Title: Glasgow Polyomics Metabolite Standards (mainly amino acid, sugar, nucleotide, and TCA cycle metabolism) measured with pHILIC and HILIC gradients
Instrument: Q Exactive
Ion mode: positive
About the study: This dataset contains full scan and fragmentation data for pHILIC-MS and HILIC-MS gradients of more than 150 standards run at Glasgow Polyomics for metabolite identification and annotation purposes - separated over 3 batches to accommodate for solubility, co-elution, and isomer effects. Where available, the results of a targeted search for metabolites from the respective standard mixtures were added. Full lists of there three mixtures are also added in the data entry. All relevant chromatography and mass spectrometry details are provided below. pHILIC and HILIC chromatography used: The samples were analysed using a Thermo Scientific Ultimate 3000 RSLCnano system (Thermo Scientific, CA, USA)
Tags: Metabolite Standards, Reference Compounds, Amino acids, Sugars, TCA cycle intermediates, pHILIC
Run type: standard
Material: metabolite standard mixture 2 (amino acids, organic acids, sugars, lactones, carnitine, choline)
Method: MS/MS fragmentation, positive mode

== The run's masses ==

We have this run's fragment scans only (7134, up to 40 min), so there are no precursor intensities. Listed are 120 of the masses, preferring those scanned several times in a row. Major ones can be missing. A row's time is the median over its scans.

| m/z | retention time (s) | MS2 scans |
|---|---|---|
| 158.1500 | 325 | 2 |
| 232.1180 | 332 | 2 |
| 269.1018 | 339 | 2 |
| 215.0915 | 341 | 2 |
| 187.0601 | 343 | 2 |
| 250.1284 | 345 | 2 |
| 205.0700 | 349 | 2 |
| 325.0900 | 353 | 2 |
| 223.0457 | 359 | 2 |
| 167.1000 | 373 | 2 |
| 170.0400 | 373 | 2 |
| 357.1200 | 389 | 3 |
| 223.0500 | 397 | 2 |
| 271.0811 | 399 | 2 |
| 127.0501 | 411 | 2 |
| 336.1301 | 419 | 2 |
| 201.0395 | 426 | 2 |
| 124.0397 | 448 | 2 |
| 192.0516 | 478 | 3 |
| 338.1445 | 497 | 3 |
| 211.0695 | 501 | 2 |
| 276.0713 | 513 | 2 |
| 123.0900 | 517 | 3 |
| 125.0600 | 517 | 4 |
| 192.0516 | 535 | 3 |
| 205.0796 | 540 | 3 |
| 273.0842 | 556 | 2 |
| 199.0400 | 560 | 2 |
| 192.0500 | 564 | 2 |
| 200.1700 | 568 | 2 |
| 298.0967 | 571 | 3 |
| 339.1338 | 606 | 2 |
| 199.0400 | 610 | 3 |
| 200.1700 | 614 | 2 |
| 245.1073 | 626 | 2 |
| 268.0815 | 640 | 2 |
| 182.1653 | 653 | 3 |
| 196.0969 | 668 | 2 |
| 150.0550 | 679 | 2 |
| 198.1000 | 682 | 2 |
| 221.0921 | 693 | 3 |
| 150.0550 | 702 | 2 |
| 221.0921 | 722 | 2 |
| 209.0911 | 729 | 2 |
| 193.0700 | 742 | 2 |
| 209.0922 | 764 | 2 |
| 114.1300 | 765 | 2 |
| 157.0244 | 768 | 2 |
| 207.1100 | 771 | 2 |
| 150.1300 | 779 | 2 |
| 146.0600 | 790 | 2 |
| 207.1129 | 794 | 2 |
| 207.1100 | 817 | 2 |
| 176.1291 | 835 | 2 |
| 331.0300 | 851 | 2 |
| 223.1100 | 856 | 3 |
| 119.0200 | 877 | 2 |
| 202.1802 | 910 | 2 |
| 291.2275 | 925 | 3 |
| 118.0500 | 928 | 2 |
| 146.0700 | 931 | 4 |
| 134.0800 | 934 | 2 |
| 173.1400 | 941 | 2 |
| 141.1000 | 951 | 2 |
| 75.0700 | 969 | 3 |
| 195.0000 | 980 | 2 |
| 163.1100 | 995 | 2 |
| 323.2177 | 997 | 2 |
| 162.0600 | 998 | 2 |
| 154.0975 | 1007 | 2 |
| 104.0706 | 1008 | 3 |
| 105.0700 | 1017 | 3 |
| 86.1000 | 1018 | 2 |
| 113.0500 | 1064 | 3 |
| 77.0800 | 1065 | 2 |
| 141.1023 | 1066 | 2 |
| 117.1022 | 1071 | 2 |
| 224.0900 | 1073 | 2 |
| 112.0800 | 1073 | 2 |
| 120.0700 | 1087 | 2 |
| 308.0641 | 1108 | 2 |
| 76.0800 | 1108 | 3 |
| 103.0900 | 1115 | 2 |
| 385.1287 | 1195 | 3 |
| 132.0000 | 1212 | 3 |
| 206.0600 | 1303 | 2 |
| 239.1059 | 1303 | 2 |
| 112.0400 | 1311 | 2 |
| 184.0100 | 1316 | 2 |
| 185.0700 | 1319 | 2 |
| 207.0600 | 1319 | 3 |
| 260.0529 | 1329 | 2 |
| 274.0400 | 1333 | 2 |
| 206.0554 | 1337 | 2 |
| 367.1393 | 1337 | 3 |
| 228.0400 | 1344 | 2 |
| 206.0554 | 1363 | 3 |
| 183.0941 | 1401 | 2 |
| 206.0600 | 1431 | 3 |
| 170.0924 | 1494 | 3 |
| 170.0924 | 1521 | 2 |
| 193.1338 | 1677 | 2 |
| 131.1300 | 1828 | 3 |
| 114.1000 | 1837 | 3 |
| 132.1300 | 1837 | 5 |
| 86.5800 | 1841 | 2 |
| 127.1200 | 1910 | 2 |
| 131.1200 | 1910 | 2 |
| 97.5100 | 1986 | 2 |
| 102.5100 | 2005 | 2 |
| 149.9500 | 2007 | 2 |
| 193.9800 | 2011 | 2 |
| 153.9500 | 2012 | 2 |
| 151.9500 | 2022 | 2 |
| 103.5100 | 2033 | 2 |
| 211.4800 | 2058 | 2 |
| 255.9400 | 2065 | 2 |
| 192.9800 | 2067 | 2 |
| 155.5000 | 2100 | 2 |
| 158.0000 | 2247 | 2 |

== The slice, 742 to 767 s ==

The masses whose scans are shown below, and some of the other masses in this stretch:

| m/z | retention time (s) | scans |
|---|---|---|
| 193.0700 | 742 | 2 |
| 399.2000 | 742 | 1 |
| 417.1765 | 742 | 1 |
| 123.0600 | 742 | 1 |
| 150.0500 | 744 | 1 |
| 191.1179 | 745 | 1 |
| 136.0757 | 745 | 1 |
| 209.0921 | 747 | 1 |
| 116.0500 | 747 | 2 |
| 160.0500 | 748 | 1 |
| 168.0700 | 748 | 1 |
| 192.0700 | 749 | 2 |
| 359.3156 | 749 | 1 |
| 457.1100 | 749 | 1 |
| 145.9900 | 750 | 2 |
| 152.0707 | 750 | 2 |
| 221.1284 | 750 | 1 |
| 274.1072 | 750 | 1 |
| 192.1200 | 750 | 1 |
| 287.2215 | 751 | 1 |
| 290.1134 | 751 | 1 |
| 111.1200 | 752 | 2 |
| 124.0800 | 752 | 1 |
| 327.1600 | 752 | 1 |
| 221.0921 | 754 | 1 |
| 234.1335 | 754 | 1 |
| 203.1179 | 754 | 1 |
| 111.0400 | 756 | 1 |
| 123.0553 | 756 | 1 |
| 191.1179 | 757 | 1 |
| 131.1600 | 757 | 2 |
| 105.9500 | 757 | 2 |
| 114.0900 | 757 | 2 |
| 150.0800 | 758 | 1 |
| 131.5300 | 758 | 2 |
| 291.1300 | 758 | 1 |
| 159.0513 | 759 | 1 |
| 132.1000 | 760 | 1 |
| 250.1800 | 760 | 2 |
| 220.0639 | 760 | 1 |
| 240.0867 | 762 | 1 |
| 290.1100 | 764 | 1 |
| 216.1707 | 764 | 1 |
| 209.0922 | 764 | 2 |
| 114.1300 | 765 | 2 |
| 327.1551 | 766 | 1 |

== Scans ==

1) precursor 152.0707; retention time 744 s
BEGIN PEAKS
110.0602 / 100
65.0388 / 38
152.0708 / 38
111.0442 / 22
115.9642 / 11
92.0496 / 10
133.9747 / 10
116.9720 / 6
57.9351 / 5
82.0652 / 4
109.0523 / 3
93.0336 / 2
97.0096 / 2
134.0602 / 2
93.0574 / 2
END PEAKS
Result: Putatively 2-Acetamidophenol (C8H9NO2, [M+H]+): CC(=O)Nc1ccccc1O The isomer 3-Acetamidophenol (CC(=O)Nc1cccc(O)c1) fits about as well. (Benzene and substituted derivatives).
Peak assignments: 152.0708 C8H10NO2+ (precursor) | 134.0602 C8H8NO+ | 111.0442 C6H7O2+ | 110.0602 C6H8NO+ | 93.0336 C6H5O+ | 92.0496 C6H6N+ | 82.0652 C5H8N+ | 65.0388 C5H5+

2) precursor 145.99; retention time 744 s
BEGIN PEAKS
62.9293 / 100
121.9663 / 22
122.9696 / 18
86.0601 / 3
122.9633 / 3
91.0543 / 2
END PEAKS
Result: Reads as inorganic or metal-containing ion. Confidence 0.80.

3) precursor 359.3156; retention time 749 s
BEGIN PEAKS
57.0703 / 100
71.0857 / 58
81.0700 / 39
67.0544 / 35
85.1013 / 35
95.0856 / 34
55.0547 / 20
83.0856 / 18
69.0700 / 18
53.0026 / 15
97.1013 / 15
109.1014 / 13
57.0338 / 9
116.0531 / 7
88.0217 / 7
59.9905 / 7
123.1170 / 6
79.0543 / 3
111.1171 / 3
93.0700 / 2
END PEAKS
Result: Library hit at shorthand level: MG 18:0 | C21H42O4 | [M+H]+.
Peak assignments: 123.1170 C9H15+ | 111.1171 C8H15+ | 109.1014 C8H13+ | 97.1013 C7H13+ | 95.0856 C7H11+ | 85.1013 C6H13+ | 83.0856 C6H11+ | 81.0700 C6H9+ | 71.0857 C5H11+ | 69.0700 C5H9+ | 67.0544 C5H7+ | 57.0703 C4H9+ | 57.0338 C3H5O+ | 55.0547 C4H7+

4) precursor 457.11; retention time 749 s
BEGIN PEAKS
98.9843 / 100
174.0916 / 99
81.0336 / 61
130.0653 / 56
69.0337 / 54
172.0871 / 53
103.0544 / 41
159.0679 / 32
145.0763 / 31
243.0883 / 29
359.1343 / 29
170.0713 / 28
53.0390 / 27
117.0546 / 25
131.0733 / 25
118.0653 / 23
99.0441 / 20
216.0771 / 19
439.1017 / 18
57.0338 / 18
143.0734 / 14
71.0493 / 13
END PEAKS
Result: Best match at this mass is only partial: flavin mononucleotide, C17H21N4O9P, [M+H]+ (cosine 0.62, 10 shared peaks). Small ions: 172.0871 C10H10N3+, 170.0713 C10H8N3+, 145.0763 C9H9N2+, 130.0653 C9H8N+, 118.0653 C8H8N+, 117.0546 C5H9O3+, 103.0544 C8H7+, 99.0441 C5H7O2+, 81.0336 C5H5O+, 71.0493 C4H7O+, 69.0337 C4H5O+, 57.0338 C3H5O+, 53.0390 C4H5+. Possible markers: 130.0653 (indole methylene).

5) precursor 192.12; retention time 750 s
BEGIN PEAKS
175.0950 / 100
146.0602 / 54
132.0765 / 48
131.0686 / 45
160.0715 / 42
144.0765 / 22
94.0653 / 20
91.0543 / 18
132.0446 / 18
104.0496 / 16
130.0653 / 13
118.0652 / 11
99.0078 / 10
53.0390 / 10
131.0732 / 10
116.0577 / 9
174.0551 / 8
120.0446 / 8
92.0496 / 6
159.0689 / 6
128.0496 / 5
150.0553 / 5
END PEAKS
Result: No confident match or formula.

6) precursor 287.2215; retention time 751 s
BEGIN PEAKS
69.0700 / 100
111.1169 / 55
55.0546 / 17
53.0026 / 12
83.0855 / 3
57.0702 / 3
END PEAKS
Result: Putatively 2,2,4-Trimethyl-1,3-pentadienol diisobutyrate (C16H30O4, [M+H]+): C(C)(C)C(=O)OC(C(C)C)C(C)(C)COC(=O)C(C)C. Compound class: Carboxylic acids and derivatives.
Peak assignments: 111.1169 C8H15+ | 83.0855 C6H11+ | 69.0700 C5H9+ | 55.0546 C4H7+

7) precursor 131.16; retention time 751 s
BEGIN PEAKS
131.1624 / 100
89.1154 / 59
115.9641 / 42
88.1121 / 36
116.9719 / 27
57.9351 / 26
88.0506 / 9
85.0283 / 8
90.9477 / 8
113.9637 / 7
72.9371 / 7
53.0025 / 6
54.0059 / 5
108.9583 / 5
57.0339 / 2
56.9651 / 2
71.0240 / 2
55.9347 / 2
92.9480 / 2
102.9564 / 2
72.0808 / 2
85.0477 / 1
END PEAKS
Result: Not annotated.

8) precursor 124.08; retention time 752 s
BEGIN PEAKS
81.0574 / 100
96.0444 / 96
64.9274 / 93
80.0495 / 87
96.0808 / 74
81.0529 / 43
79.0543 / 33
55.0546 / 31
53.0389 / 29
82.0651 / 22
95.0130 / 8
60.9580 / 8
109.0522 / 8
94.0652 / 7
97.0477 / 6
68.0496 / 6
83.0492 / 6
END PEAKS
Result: No confident match or formula.

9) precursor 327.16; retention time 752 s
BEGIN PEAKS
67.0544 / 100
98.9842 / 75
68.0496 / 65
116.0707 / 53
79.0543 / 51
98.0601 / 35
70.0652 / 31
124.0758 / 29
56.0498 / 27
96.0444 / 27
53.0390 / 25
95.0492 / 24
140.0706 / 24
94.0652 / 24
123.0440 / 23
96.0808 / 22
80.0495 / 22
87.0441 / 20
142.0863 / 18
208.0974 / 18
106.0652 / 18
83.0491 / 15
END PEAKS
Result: Small ions: 142.0863 C7H12NO2+, 140.0706 C7H10NO2+, 124.0758 C7H10NO+, 123.0440 C7H7O2+, 116.0707 C5H10NO2+, 106.0652 C7H8N+, 98.0601 C5H8NO+, 96.0808 C6H10N+, 96.0444 C5H6NO+, 95.0492 C6H7O+, 94.0652 C6H8N+, 87.0441 C4H7O2+, 83.0491 C5H7O+, 80.0495 C5H6N+, 79.0543 C6H7+, 70.0652 C4H8N+, 68.0496 C4H6N+, 67.0544 C5H7+, 56.0498 C3H6N+, 53.0390 C4H5+. Possible markers: 70.0652 (proline immonium).

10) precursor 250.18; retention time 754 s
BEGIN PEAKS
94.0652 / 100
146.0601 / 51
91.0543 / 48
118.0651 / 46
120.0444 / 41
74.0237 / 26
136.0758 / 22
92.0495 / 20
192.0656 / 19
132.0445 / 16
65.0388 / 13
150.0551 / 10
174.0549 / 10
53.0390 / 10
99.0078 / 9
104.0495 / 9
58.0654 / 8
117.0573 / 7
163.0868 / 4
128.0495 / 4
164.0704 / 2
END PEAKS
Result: Small ions: 136.0758 C8H10NO+, 118.0651 C8H8N+, 104.0495 C7H6N+, 94.0652 C6H8N+, 92.0495 C6H6N+, 91.0543 C7H7+, 74.0237 C2H4NO2+, 65.0388 C5H5+, 58.0654 C3H8N+, 53.0390 C4H5+. Possible markers: 136.0758 (tyrosine immonium), 91.0543 (benzyl or tropylium).

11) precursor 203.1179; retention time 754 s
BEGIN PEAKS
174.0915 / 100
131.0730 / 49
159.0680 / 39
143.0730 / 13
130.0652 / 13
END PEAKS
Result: Level 2: Pinoline | C12H14N2O | [M+H]+ | c1c(OC)ccc2[nH]c3c(c12)CCNC3. Compound class: Organoheterocyclic compounds > Indoles and derivatives.
Peak assignments: 174.0915 C11H12NO+ | 159.0680 C10H9NO+• | 143.0730 C10H9N+• | 131.0730 C9H9N+• | 130.0652 C9H8N+ indolylmethyl (quinolinium)

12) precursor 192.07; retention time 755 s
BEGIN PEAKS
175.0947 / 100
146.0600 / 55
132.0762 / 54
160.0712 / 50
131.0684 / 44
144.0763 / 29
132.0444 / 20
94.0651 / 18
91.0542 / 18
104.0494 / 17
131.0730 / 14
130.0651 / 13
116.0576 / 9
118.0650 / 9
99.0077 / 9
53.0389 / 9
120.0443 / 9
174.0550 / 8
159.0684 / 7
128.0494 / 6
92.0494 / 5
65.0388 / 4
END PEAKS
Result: Small ions: 130.0651 C9H8N+, 118.0650 C8H8N+, 53.0389 C4H5+.

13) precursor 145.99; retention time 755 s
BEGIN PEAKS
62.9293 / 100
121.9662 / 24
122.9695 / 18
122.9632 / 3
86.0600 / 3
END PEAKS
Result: Reads as inorganic or metal-containing ion. Confidence 0.80.

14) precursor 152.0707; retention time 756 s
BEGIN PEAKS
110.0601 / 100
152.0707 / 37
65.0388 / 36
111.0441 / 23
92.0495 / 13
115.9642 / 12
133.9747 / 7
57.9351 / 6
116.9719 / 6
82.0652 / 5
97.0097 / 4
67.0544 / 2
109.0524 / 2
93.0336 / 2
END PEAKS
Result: Level 2: 2-Acetamidophenol | C8H9NO2 | [M+H]+ | c1ccc(NC(C)=O)c(O)c1 Could also be 3-Acetamidophenol (CC(=O)Nc1cccc(O)c1). Class: Benzenoids / Benzene and substituted derivatives.
Peak assignments: 152.0707 C8H10NO2+ (precursor) | 111.0441 C6H7O2+ | 110.0601 C6H8NO+ | 93.0336 C6H5O+ | 92.0495 C6H6N+ | 82.0652 C5H8N+ | 67.0544 C5H7+ | 65.0388 C5H5+

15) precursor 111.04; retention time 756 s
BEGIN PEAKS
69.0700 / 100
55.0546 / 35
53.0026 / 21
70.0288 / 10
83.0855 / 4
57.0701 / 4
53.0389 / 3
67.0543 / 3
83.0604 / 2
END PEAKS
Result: Small ions: 55.0546 C4H7+.

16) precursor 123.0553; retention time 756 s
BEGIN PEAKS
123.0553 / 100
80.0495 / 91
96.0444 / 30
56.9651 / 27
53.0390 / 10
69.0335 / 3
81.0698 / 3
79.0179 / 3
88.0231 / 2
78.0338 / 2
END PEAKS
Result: [M+H]+, C6H6N2O, NC(=O)c1cccnc1, Nicotinamide [level 2]. (Pyridines and derivatives).
Peak assignments: 123.0553 C6H7N2O+ (precursor) | 96.0444 C5H6NO+ | 80.0495 C5H6N+ | 78.0338 C5H4N+ | 53.0390 C4H5+

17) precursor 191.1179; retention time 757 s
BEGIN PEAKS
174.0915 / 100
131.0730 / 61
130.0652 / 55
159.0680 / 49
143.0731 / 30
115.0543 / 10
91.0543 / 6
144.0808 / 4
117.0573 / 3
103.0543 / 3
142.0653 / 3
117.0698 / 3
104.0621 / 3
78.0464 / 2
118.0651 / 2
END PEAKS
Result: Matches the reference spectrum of 5-methoxytryptamine. Formula C11H14N2O, ion [M+H]+, structure COc1ccc2[nH]cc(CCN)c2c1. Compound class: Indoles and derivatives.
Peak assignments: 174.0915 C11H12NO+ | 159.0680 C10H9NO+• | 144.0808 C10H10N+ | 143.0731 C10H9N+• | 142.0653 C10H8N+ | 131.0730 C9H9N+• | 130.0652 C9H8N+ indolylmethyl (quinolinium) | 117.0698 C9H9+ | 115.0543 C9H7+ | 91.0543 C7H7+

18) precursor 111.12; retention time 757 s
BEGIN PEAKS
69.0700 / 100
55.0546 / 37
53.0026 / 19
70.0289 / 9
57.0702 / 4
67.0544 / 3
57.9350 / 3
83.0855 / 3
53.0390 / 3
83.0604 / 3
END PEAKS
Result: Unassigned.

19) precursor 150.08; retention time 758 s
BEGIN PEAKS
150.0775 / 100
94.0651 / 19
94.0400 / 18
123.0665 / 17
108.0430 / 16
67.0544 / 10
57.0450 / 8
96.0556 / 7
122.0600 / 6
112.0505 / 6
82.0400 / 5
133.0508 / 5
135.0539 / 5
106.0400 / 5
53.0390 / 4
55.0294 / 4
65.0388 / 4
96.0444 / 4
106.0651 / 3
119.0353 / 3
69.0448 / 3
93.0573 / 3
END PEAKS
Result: Small ions: 122.0600 C7H8NO+, 106.0651 C7H8N+, 96.0444 C5H6NO+, 94.0651 C6H8N+, 57.0450 C2H5N2+.

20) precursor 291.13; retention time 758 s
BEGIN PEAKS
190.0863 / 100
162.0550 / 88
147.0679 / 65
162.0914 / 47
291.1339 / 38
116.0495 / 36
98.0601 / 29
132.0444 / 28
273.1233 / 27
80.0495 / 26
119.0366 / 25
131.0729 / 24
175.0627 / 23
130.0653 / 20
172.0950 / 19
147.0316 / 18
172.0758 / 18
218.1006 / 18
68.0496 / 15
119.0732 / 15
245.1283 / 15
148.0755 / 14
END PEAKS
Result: Small ions: 98.0601 C5H8NO+, 80.0495 C5H6N+, 68.0496 C4H6N+.

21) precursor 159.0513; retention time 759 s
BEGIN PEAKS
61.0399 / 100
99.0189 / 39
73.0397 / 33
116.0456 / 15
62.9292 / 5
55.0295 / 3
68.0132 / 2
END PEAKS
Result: C4H6N4O3, seen as [M+H]+. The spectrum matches Allantoin, OC1=NC(O)=NC1NC(=N)O (MSI level 2). Could also be allantonin (NC(=O)Nc1[nH]c(=O)[nH]c1O).
Peak assignments: 116.0456 C3H6N3O2+ | 99.0189 C3H3N2O2+ | 73.0397 C2H5N2O+ | 55.0295 C2H3N2+

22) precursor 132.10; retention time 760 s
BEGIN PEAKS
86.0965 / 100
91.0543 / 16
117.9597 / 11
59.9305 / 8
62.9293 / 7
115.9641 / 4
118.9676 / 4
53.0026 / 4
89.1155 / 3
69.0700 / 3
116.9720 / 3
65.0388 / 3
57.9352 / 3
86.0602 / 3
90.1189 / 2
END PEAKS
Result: Small ions: 86.0965 C5H12N+. Possible markers: 86.0965 (leucine or isoleucine immonium).

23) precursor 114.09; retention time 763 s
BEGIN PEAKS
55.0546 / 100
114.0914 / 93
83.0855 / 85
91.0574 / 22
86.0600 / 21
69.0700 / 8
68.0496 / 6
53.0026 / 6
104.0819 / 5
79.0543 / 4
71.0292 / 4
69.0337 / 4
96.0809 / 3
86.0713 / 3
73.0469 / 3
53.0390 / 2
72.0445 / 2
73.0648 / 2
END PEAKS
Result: Small ions: 86.0600 C4H8NO+, 83.0855 C6H11+, 69.0700 C5H9+, 68.0496 C4H6N+, 55.0546 C4H7+.

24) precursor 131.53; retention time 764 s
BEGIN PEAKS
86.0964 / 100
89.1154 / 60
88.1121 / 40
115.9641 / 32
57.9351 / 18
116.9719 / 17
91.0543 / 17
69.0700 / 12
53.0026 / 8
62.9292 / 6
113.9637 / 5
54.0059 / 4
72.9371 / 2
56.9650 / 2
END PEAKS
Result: Unassigned.

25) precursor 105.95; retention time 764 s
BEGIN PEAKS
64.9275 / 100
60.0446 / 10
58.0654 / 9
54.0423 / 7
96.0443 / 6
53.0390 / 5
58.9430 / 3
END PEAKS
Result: Unassigned.

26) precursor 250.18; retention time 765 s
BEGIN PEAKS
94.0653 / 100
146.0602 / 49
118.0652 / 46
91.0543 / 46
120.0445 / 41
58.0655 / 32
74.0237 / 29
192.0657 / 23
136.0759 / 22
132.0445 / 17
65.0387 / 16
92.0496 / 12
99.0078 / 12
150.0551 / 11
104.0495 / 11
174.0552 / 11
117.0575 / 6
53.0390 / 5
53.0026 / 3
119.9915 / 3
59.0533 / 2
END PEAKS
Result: Small ions: 136.0759 C8H10NO+, 118.0652 C8H8N+, 104.0495 C7H6N+, 94.0653 C6H8N+, 92.0496 C6H6N+, 91.0543 C7H7+, 74.0237 C2H4NO2+, 65.0387 C5H5+, 58.0655 C3H8N+, 53.0390 C4H5+. Possible markers: 136.0759 (tyrosine immonium), 91.0543 (benzyl or tropylium).

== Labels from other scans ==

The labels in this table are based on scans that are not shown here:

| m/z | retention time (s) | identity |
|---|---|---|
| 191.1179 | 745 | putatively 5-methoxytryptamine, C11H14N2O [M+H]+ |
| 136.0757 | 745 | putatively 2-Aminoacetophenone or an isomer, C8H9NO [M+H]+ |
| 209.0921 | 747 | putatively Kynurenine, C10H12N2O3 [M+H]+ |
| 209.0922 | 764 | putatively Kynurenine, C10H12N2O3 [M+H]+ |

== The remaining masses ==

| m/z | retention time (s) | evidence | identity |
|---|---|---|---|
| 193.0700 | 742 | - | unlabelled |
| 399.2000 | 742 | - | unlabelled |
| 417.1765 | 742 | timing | probably [2M+H]+ of the molecule that gives 209.0921 (putatively Kynurenine) |
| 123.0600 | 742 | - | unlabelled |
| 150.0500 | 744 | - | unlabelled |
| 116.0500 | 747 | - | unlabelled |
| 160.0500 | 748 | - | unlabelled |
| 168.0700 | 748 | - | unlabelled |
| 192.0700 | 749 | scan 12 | unlabelled |
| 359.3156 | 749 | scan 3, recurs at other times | putatively MG 18:0, C21H42O4 [M+H]+ (perhaps background, or a peak's tail) |
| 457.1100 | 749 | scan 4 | unlabelled |
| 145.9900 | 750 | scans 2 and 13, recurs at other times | probably an inorganic or metal-containing ion (perhaps background, or a peak's tail) |
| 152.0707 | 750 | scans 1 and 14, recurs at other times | putatively 2-Acetamidophenol or an isomer, C8H9NO2 [M+H]+ (perhaps background, or a peak's tail) |
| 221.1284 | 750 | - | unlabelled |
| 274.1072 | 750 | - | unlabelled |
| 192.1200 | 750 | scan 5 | unlabelled |
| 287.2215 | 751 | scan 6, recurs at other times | putatively 2,2,4-Trimethyl-1,3-pentadienol diisobutyrate, C16H30O4 [M+H]+, usually a lab contaminant (perhaps background, or a peak's tail) |
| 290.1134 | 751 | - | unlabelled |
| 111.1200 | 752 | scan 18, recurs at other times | unlabelled (perhaps background, or a peak's tail) |
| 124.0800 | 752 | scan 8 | unlabelled |
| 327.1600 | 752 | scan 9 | unlabelled |
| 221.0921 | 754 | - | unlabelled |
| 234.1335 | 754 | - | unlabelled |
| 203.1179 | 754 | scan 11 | putatively Pinoline, C12H14N2O [M+H]+ |
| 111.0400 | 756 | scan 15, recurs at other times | unlabelled (perhaps background, or a peak's tail) |
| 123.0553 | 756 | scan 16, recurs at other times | putatively Nicotinamide, C6H6N2O [M+H]+ (perhaps background, or a peak's tail) |
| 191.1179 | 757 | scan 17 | putatively 5-methoxytryptamine, C11H14N2O [M+H]+ |
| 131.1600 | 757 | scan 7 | unlabelled |
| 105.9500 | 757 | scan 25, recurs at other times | unlabelled (perhaps background, or a peak's tail) |
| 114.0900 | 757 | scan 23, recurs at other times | unlabelled (perhaps background, or a peak's tail) |
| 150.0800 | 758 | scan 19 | unlabelled |
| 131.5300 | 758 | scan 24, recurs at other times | unlabelled (perhaps background, or a peak's tail) |
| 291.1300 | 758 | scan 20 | unlabelled |
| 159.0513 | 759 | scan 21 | putatively Allantoin or an isomer, C4H6N4O3 [M+H]+ |
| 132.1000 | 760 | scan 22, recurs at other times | unlabelled (perhaps background, or a peak's tail) |
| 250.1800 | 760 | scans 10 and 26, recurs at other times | unlabelled (perhaps background, or a peak's tail) |
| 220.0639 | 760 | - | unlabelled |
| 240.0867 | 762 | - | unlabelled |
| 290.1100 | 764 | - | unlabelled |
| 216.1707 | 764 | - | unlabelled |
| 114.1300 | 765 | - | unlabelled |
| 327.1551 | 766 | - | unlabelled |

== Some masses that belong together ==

- At 747 s, 2 masses probably come from one molecule, putatively Kynurenine (C10H12N2O3): 209.0921 [M+H]+ and 417.1765 [2M+H]+.